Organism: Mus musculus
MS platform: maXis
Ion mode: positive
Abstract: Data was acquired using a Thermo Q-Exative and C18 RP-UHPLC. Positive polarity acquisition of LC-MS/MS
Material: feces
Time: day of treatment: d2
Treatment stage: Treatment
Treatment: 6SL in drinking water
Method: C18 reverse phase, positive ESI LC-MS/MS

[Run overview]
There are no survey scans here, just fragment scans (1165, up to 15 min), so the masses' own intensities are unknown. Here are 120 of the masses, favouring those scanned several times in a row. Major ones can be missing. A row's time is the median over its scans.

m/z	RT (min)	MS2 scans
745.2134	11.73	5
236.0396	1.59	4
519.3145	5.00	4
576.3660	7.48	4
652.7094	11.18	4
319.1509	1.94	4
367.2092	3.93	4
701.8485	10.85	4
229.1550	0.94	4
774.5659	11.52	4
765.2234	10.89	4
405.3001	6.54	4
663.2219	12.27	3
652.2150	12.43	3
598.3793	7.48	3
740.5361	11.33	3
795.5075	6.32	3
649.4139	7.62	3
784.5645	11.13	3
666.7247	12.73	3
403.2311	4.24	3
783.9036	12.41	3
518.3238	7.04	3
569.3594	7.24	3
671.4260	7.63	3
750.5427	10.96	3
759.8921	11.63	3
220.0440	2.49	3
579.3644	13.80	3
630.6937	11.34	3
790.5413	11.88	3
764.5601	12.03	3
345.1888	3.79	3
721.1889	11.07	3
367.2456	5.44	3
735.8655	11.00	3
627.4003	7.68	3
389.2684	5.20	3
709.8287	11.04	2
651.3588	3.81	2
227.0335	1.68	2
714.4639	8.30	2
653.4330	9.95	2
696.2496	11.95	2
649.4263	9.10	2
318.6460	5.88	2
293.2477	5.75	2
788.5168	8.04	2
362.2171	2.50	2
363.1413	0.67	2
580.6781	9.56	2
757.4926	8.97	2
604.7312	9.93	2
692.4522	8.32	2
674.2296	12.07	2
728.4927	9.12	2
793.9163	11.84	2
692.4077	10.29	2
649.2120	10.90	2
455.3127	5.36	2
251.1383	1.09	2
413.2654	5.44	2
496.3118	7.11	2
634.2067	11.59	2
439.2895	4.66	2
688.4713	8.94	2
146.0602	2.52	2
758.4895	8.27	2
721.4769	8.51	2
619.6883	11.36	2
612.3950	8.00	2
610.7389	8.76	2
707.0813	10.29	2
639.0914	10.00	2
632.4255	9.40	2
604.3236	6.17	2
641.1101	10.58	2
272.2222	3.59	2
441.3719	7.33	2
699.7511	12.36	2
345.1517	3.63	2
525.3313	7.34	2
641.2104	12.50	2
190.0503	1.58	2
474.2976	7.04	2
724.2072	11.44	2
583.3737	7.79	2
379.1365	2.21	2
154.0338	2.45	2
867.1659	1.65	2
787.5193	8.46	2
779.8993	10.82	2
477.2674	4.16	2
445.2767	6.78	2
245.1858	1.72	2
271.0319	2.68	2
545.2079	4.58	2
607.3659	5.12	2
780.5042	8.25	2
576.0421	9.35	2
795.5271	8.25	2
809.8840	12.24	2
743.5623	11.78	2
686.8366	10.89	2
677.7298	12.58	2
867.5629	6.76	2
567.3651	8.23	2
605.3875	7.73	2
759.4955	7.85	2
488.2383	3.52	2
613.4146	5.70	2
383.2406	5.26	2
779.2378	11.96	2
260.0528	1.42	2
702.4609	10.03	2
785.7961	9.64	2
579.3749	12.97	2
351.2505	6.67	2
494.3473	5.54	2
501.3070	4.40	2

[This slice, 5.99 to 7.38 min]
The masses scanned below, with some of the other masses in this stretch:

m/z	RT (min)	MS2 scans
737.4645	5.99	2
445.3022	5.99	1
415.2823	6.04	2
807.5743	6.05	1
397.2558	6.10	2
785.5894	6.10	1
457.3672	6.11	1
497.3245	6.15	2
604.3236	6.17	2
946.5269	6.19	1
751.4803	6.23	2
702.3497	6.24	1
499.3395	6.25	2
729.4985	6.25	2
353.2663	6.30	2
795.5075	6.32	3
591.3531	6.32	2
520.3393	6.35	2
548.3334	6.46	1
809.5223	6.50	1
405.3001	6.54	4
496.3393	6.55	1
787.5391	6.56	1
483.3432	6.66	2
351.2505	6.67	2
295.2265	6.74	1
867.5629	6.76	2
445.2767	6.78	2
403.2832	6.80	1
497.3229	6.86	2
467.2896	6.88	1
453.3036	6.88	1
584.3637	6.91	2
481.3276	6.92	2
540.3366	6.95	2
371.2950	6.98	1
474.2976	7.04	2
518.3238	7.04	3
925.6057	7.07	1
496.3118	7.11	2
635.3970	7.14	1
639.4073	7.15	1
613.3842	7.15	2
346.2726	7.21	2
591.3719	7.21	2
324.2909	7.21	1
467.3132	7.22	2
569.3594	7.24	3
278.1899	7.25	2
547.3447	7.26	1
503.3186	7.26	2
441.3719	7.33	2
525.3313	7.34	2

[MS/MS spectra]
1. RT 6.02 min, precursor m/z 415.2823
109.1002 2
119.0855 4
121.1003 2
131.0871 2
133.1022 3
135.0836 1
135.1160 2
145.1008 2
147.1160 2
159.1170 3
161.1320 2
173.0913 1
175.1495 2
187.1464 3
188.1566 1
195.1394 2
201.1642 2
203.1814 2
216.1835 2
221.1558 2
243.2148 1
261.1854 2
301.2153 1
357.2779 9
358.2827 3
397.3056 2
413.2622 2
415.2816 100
Likely Deoxycholic acid, CC(CCC(=O)O)C1CCC2C3CCC4CC(O)CCC4(C)C3CC(O)C12C or a close isomer (C24H40O4, [M+Na]+). Estimated probability 0.84. Likely class: Steroids and steroid derivatives.
Structure candidates for C24H40O4 [M+Na]+, most likely first:
  CC(CCC(=O)O)C1CCC2C3CCC4CC(O)CCC4(C)C3C(O)CC12C, p=8%
  Deoxycholic acid, CC(CCC(=O)O)C1CCC2C3CCC4CC(O)CCC4(C)C3CC(O)C12C, p=8%
  1beta,3alpha-Dihydroxy-5beta-cholan-24-oic Acid, CC(CCC(=O)O)C1CCC2C3CCC4CC(O)CC(O)C4(C)C3CCC12C, p=7%
  Isodeoxycholic acid, CC(CCC(=O)O)C1CCC2C3C(O)CC4CCCCC4(C)C3CC(O)C12C, p=7%
  CC(CCC(=O)O)C1CCC2C1C(C)CC1C2C(O)CC2CC(O)CCC21C, p=6%
  none of these, p=64%
Annotated peaks:
  415.2816: C24H40NaO4+ precursor
  261.1854: C17H25O2+
  201.1642: C15H21+
  188.1566: C14H20+•
  161.1320: C12H17+
  159.1170: C12H15+
  147.1160: C11H15+
  145.1008: C11H13+
  135.1160: C10H15+
  121.1003: C9H13+
  119.0855: C9H11+
  109.1002: C8H13+

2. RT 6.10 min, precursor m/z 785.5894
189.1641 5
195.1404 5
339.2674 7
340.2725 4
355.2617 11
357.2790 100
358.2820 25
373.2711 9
Comes out with scan 1, and together they fit one molecule, C24H40O4, as [M+Na]+ there and [2M+H]+ here. So this ion is probably C48H81O8+.
Annotated peaks:
  373.2711: C24H37O3+
  357.2790: C24H37O2+
  355.2617: C24H35O2+
  339.2674: C24H35O+
  189.1641: C14H21+

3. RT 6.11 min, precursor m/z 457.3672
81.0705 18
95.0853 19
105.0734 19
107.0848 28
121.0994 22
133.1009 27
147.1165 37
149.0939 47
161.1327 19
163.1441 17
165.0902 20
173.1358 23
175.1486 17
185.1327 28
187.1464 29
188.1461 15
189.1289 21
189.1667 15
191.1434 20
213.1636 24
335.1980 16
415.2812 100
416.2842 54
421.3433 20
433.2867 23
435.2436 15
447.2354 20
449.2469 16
Ion formula C30H49O3+; adduct and structure open. Much of the strong signal is not assigned to this ion.

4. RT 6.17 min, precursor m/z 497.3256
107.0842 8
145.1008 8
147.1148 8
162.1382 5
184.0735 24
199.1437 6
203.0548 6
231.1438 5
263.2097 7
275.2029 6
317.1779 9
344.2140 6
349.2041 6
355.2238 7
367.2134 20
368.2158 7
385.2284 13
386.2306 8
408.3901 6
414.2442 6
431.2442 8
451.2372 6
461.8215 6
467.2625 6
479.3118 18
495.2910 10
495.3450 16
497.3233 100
Neutral losses: H2O to 479.3118. Fragments with one fitting formula: 145.1008 C11H13+.

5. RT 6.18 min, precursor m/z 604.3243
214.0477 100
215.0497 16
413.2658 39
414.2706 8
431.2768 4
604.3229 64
Best ion formula, uncertain: C34H47NNaO7+. Estimated probability 0.64.
Structure candidates for C34H47NO7 [M+Na]+, most likely first:
  CC(CCC(=O)O)C1CCC2C3C(O)CC4CC(OC(=O)CC5C(=O)Nc6ccccc65)CCC4(C)C3CC(O)C12C (in silico), p=23%
  none of these, p=77%
Annotated peaks:
  604.3229: C34H47NNaO7+ precursor
  214.0477: C10H9NNaO3+

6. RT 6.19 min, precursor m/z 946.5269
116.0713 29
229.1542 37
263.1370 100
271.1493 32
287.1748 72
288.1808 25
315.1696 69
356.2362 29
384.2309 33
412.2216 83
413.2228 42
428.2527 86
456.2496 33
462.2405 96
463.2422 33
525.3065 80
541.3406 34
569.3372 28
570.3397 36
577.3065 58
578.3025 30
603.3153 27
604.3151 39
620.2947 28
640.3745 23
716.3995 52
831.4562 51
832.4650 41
Fragments with one fitting formula: 116.0713 C5H10NO2+.

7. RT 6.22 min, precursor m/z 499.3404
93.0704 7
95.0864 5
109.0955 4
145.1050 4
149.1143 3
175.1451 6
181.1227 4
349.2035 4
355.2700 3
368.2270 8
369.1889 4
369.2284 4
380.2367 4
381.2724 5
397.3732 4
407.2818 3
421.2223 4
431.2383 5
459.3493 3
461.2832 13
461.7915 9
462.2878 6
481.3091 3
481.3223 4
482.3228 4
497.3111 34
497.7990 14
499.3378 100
Fragments with one fitting formula: 95.0864 C7H11+, 93.0704 C7H9+.

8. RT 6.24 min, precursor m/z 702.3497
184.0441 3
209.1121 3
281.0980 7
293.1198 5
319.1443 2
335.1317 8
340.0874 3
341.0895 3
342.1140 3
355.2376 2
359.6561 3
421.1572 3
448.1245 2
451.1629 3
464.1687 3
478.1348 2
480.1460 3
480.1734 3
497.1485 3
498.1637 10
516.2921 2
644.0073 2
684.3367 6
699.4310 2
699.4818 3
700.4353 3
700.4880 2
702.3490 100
Neutral losses: H2O to 684.3367.

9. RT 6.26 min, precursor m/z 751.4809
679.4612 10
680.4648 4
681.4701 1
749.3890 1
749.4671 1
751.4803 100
Best ion formula, uncertain: C36H72NaO14+. Another ion of the same compound would help confirm this. Estimated probability 0.74.

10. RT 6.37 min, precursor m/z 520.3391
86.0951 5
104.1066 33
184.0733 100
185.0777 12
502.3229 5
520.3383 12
Level 3: LPC 18:2 | C26H50NO7P | [M+H]+.
Annotated peaks:
  520.3383: C26H51NO7P+ precursor
  184.0733: C5H15NO4P+
  104.1066: C5H14NO+
  86.0951: C5H12N+

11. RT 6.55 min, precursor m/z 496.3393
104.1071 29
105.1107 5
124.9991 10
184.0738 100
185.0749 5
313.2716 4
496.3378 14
Fragments are those of a lysophosphatidylcholine. Mass fits LPC 16:0, C24H50NO7P, as [M+H]+.
Annotated peaks:
  496.3378: C24H51NO7P+ precursor
  313.2716: C19H37O3+
  184.0738: C5H15NO4P+
  124.9991: C2H6O4P+
  104.1071: C5H14NO+

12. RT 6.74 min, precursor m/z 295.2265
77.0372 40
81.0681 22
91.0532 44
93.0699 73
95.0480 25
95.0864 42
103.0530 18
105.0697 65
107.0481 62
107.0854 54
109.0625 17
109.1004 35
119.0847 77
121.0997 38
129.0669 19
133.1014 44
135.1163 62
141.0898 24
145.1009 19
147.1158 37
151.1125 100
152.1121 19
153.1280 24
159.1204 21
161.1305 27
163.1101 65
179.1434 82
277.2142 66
A weak lead: FA 18:3;O, C18H30O3, [M+H]+. Estimated probability 0.60.
Annotated peaks:
  277.2142: C18H29O2+ loss of H2O
  179.1434: C12H19O+
  153.1280: C10H17O+
  151.1125: C10H15O+
  147.1158: C11H15+
  145.1009: C11H13+
  141.0898: C8H13O2+
  135.1163: C10H15+
  133.1014: C10H13+
  121.0997: C9H13+
  119.0847: C9H11+
  109.1004: C8H13+
  107.0854: C8H11+
  107.0481: C7H7O+
  105.0697: C8H9+
  103.0530: C8H7+
  95.0864: C7H11+
  95.0480: C6H7O+
  93.0699: C7H9+
  91.0532: C7H7+
  77.0372: C6H5+

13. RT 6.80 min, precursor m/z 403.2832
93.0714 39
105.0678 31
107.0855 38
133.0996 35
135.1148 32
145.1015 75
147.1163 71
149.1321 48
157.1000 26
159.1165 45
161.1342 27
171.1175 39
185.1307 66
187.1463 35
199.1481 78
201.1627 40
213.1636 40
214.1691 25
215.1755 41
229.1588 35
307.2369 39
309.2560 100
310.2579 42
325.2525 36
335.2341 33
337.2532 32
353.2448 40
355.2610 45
Ion formula C25H39O4+; adduct and structure open. Estimated probability 0.97. Likely class: Steroids and steroid derivatives.
Annotated peaks:
  355.2610: C24H35O2+ loss of CH4O2
  353.2448: C24H33O2+
  337.2532: C24H33O+
  335.2341: C24H31O+
  325.2525: C23H33O+ loss of C2H6O3
  309.2560: C23H33+ loss of C2H6O4
  229.1588: C16H21O+
  213.1636: C16H21+
  201.1627: C15H21+
  199.1481: C15H19+
  187.1463: C14H19+
  185.1307: C14H17+
  171.1175: C13H15+
  159.1165: C12H15+
  157.1000: C12H13+
  149.1321: C11H17+
  147.1163: C11H15+
  145.1015: C11H13+
  107.0855: C8H11+

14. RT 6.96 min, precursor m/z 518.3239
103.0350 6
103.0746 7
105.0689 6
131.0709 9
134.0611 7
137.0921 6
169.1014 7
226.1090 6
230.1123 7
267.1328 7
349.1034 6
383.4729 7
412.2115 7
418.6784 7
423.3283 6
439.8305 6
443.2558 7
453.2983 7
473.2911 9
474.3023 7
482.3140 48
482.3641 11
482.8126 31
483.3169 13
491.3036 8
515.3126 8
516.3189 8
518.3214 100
Fragments with one fitting formula: 169.1014 C13H13+.

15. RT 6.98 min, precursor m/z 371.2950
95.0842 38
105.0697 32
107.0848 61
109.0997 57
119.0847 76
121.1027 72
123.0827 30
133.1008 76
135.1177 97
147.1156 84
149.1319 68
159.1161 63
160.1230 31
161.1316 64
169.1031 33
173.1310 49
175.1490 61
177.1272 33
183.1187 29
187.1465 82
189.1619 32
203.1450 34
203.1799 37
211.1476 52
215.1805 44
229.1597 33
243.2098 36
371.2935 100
Ion formula C25H39O2+; adduct and structure open. Estimated probability 1.00. Likely class: Steroids and steroid derivatives.
Annotated peaks:
  371.2935: C25H39O2+ precursor
  243.2098: C18H27+
  229.1597: C16H21O+
  215.1805: C16H23+
  211.1476: C16H19+
  203.1799: C15H23+
  189.1619: C14H21+
  187.1465: C14H19+
  177.1272: C12H17O+
  175.1490: C13H19+
  173.1310: C13H17+
  161.1316: C12H17+
  159.1161: C12H15+
  149.1319: C11H17+
  147.1156: C11H15+
  135.1177: C10H15+
  133.1008: C10H13+
  119.0847: C9H11+
  109.0997: C8H13+
  107.0848: C8H11+
  105.0697: C8H9+
  95.0842: C7H11+

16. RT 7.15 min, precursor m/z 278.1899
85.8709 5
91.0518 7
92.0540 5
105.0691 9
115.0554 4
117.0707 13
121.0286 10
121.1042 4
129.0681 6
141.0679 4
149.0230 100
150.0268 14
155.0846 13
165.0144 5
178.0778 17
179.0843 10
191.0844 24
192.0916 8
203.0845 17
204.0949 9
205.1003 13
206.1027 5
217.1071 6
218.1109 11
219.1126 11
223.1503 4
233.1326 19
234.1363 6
Ion formula C20H24N+; adduct and structure open. Much of the strong signal is not assigned to this ion.

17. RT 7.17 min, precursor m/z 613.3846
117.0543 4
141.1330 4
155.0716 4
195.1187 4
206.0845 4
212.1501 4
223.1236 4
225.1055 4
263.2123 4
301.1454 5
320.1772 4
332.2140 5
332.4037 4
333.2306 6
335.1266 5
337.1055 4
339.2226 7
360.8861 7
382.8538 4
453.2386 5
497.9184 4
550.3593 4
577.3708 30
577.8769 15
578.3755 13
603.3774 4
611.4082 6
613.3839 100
Fragments with one fitting formula: 117.0543 C5H9O3+.

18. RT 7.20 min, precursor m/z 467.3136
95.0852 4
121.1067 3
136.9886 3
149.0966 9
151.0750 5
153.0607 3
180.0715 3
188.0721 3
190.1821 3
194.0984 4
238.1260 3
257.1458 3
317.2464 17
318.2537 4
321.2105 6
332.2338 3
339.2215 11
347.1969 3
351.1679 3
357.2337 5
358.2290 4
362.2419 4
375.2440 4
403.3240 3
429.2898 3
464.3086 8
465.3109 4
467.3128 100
Fragments with one fitting formula: 149.0966 C10H13O+, 95.0852 C7H11+.

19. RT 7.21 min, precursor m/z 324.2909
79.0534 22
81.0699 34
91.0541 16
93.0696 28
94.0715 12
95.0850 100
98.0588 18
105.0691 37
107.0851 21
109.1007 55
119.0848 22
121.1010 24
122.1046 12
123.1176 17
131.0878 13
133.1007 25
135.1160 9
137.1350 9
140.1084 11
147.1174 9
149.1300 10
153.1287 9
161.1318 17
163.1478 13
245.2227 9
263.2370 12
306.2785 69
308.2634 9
Ion formula C20H38NO2+; adduct and structure open. Estimated probability 1.00.
Annotated peaks:
  306.2785: C20H36NO+ loss of H2O
  263.2370: C18H31O+ loss of C2H7NO
  163.1478: C12H19+
  161.1318: C12H17+
  147.1174: C11H15+
  135.1160: C10H15+
  133.1007: C10H13+
  123.1176: C9H15+
  121.1010: C9H13+
  119.0848: C9H11+
  109.1007: C8H13+
  107.0851: C8H11+
  105.0691: C8H9+
  98.0588: C5H8NO+
  95.0850: C7H11+
  93.0696: C7H9+
  91.0541: C7H7+
  81.0699: C6H9+
  79.0534: C6H7+

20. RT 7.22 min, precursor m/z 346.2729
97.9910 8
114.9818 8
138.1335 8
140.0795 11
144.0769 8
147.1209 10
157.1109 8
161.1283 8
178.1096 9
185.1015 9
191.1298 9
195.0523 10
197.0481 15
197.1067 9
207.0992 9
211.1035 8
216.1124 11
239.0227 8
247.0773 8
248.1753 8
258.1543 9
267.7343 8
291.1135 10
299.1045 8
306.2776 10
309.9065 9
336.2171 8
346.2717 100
Best ion formula, uncertain: C20H37NNaO2+. A better scan would help confirm this.

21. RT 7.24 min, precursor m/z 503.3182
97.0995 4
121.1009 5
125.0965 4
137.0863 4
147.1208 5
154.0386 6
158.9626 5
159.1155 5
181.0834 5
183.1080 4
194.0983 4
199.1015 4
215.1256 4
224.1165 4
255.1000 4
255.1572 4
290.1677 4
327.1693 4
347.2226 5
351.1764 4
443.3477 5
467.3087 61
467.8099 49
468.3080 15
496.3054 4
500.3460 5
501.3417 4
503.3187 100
Fragments with one fitting formula: 125.0965 C8H13O+, 121.1009 C9H13+.

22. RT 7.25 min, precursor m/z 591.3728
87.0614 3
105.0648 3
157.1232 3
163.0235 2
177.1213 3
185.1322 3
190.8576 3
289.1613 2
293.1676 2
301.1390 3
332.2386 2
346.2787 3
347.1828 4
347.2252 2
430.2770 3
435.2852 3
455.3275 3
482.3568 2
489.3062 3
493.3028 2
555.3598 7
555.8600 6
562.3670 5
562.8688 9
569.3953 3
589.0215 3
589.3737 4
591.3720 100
Fragments with one fitting formula: 157.1232 C9H17O2+, 105.0648 C3H9N2O2+.

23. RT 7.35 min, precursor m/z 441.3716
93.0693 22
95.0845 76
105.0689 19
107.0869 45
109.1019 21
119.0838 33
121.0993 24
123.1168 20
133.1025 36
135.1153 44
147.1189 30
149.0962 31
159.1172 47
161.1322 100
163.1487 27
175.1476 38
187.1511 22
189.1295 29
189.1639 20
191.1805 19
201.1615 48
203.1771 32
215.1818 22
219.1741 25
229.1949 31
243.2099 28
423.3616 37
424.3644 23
Ion formula C30H49O2+; adduct and structure open. Estimated probability 1.00. Likely class: Prenol lipids.
Annotated peaks:
  423.3616: C30H47O+ loss of H2O
  243.2099: C18H27+
  229.1949: C17H25+
  219.1741: C15H23O+
  191.1805: C14H23+
  189.1639: C14H21+
  175.1476: C13H19+
  163.1487: C12H19+
  161.1322: C12H17+
  159.1172: C12H15+
  149.0962: C10H13O+
  135.1153: C10H15+
  123.1168: C9H15+
  109.1019: C8H13+
  105.0689: C8H9+
  95.0845: C7H11+
  93.0693: C7H9+

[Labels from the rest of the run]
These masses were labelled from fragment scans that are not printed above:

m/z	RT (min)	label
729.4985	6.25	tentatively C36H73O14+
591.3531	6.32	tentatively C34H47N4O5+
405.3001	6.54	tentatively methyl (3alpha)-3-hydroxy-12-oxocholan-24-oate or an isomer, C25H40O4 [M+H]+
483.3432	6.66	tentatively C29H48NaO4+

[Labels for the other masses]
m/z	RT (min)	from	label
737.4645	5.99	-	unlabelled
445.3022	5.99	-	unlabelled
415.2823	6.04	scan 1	likely Deoxycholic acid or an isomer, C24H40O4 [M+Na]+
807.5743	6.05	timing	probably [2M+Na]+ of the molecule that gives 415.2823 (likely Deoxycholic acid or an isomer)
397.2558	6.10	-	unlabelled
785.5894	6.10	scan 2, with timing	probably [2M+H]+ of the molecule that gives 415.2823 (likely Deoxycholic acid or an isomer)
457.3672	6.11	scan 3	probably C30H49O3+ (the spectrum may be mixed)
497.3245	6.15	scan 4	unlabelled
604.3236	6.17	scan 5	tentatively C34H47NNaO7+
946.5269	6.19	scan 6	unlabelled
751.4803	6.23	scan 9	tentatively C36H72NaO14+
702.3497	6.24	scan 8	unlabelled
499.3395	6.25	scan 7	unlabelled
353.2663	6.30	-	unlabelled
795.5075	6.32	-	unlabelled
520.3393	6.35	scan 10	LPC 18:2, C26H50NO7P [M+H]+
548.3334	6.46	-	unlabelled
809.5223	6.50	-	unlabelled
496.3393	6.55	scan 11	LPC 16:0, C24H50NO7P [M+H]+
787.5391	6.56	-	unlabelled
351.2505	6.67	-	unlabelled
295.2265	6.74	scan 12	tentatively FA 18:3;O, C18H30O3 [M+H]+
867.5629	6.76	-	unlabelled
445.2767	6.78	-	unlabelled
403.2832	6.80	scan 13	C25H39O4+
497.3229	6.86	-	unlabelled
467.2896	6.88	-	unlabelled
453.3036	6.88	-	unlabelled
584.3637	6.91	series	likely an ethoxylated polymer, in a series with steps of C2H4O
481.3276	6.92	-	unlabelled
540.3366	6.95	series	likely an ethoxylated polymer, in a series with steps of C2H4O
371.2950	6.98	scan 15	C25H39O2+
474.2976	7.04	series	likely an ethoxylated polymer, in a series with steps of C2H4O
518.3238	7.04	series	likely an ethoxylated polymer, in a series with steps of C2H4O
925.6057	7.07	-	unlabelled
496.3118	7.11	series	likely an ethoxylated polymer, in a series with steps of C2H4O
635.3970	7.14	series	likely an ethoxylated polymer, in a series with steps of C2H4O
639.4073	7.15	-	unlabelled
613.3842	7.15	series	likely an ethoxylated polymer, in a series with steps of C2H4O
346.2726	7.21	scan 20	tentatively C20H37NNaO2+
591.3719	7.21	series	likely an ethoxylated polymer, in a series with steps of C2H4O
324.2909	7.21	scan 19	C20H38NO2+
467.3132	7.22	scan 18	unlabelled
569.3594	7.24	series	likely an ethoxylated polymer, in a series with steps of C2H4O
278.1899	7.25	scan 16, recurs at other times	probably C20H24N+ (the spectrum may be mixed) (perhaps background, or a peak's tail)
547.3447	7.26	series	likely an ethoxylated polymer, in a series with steps of C2H4O
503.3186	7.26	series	likely an ethoxylated polymer, in a series with steps of C2H4O
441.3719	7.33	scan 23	C30H49O2+
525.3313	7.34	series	likely an ethoxylated polymer, in a series with steps of C2H4O

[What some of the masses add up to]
- At 6.04 min, 3 masses probably come from one molecule, likely Deoxycholic acid or an isomer (C24H40O4): 415.2823 [M+Na]+, 785.5894 [2M+H]+ and 807.5743 [2M+Na]+.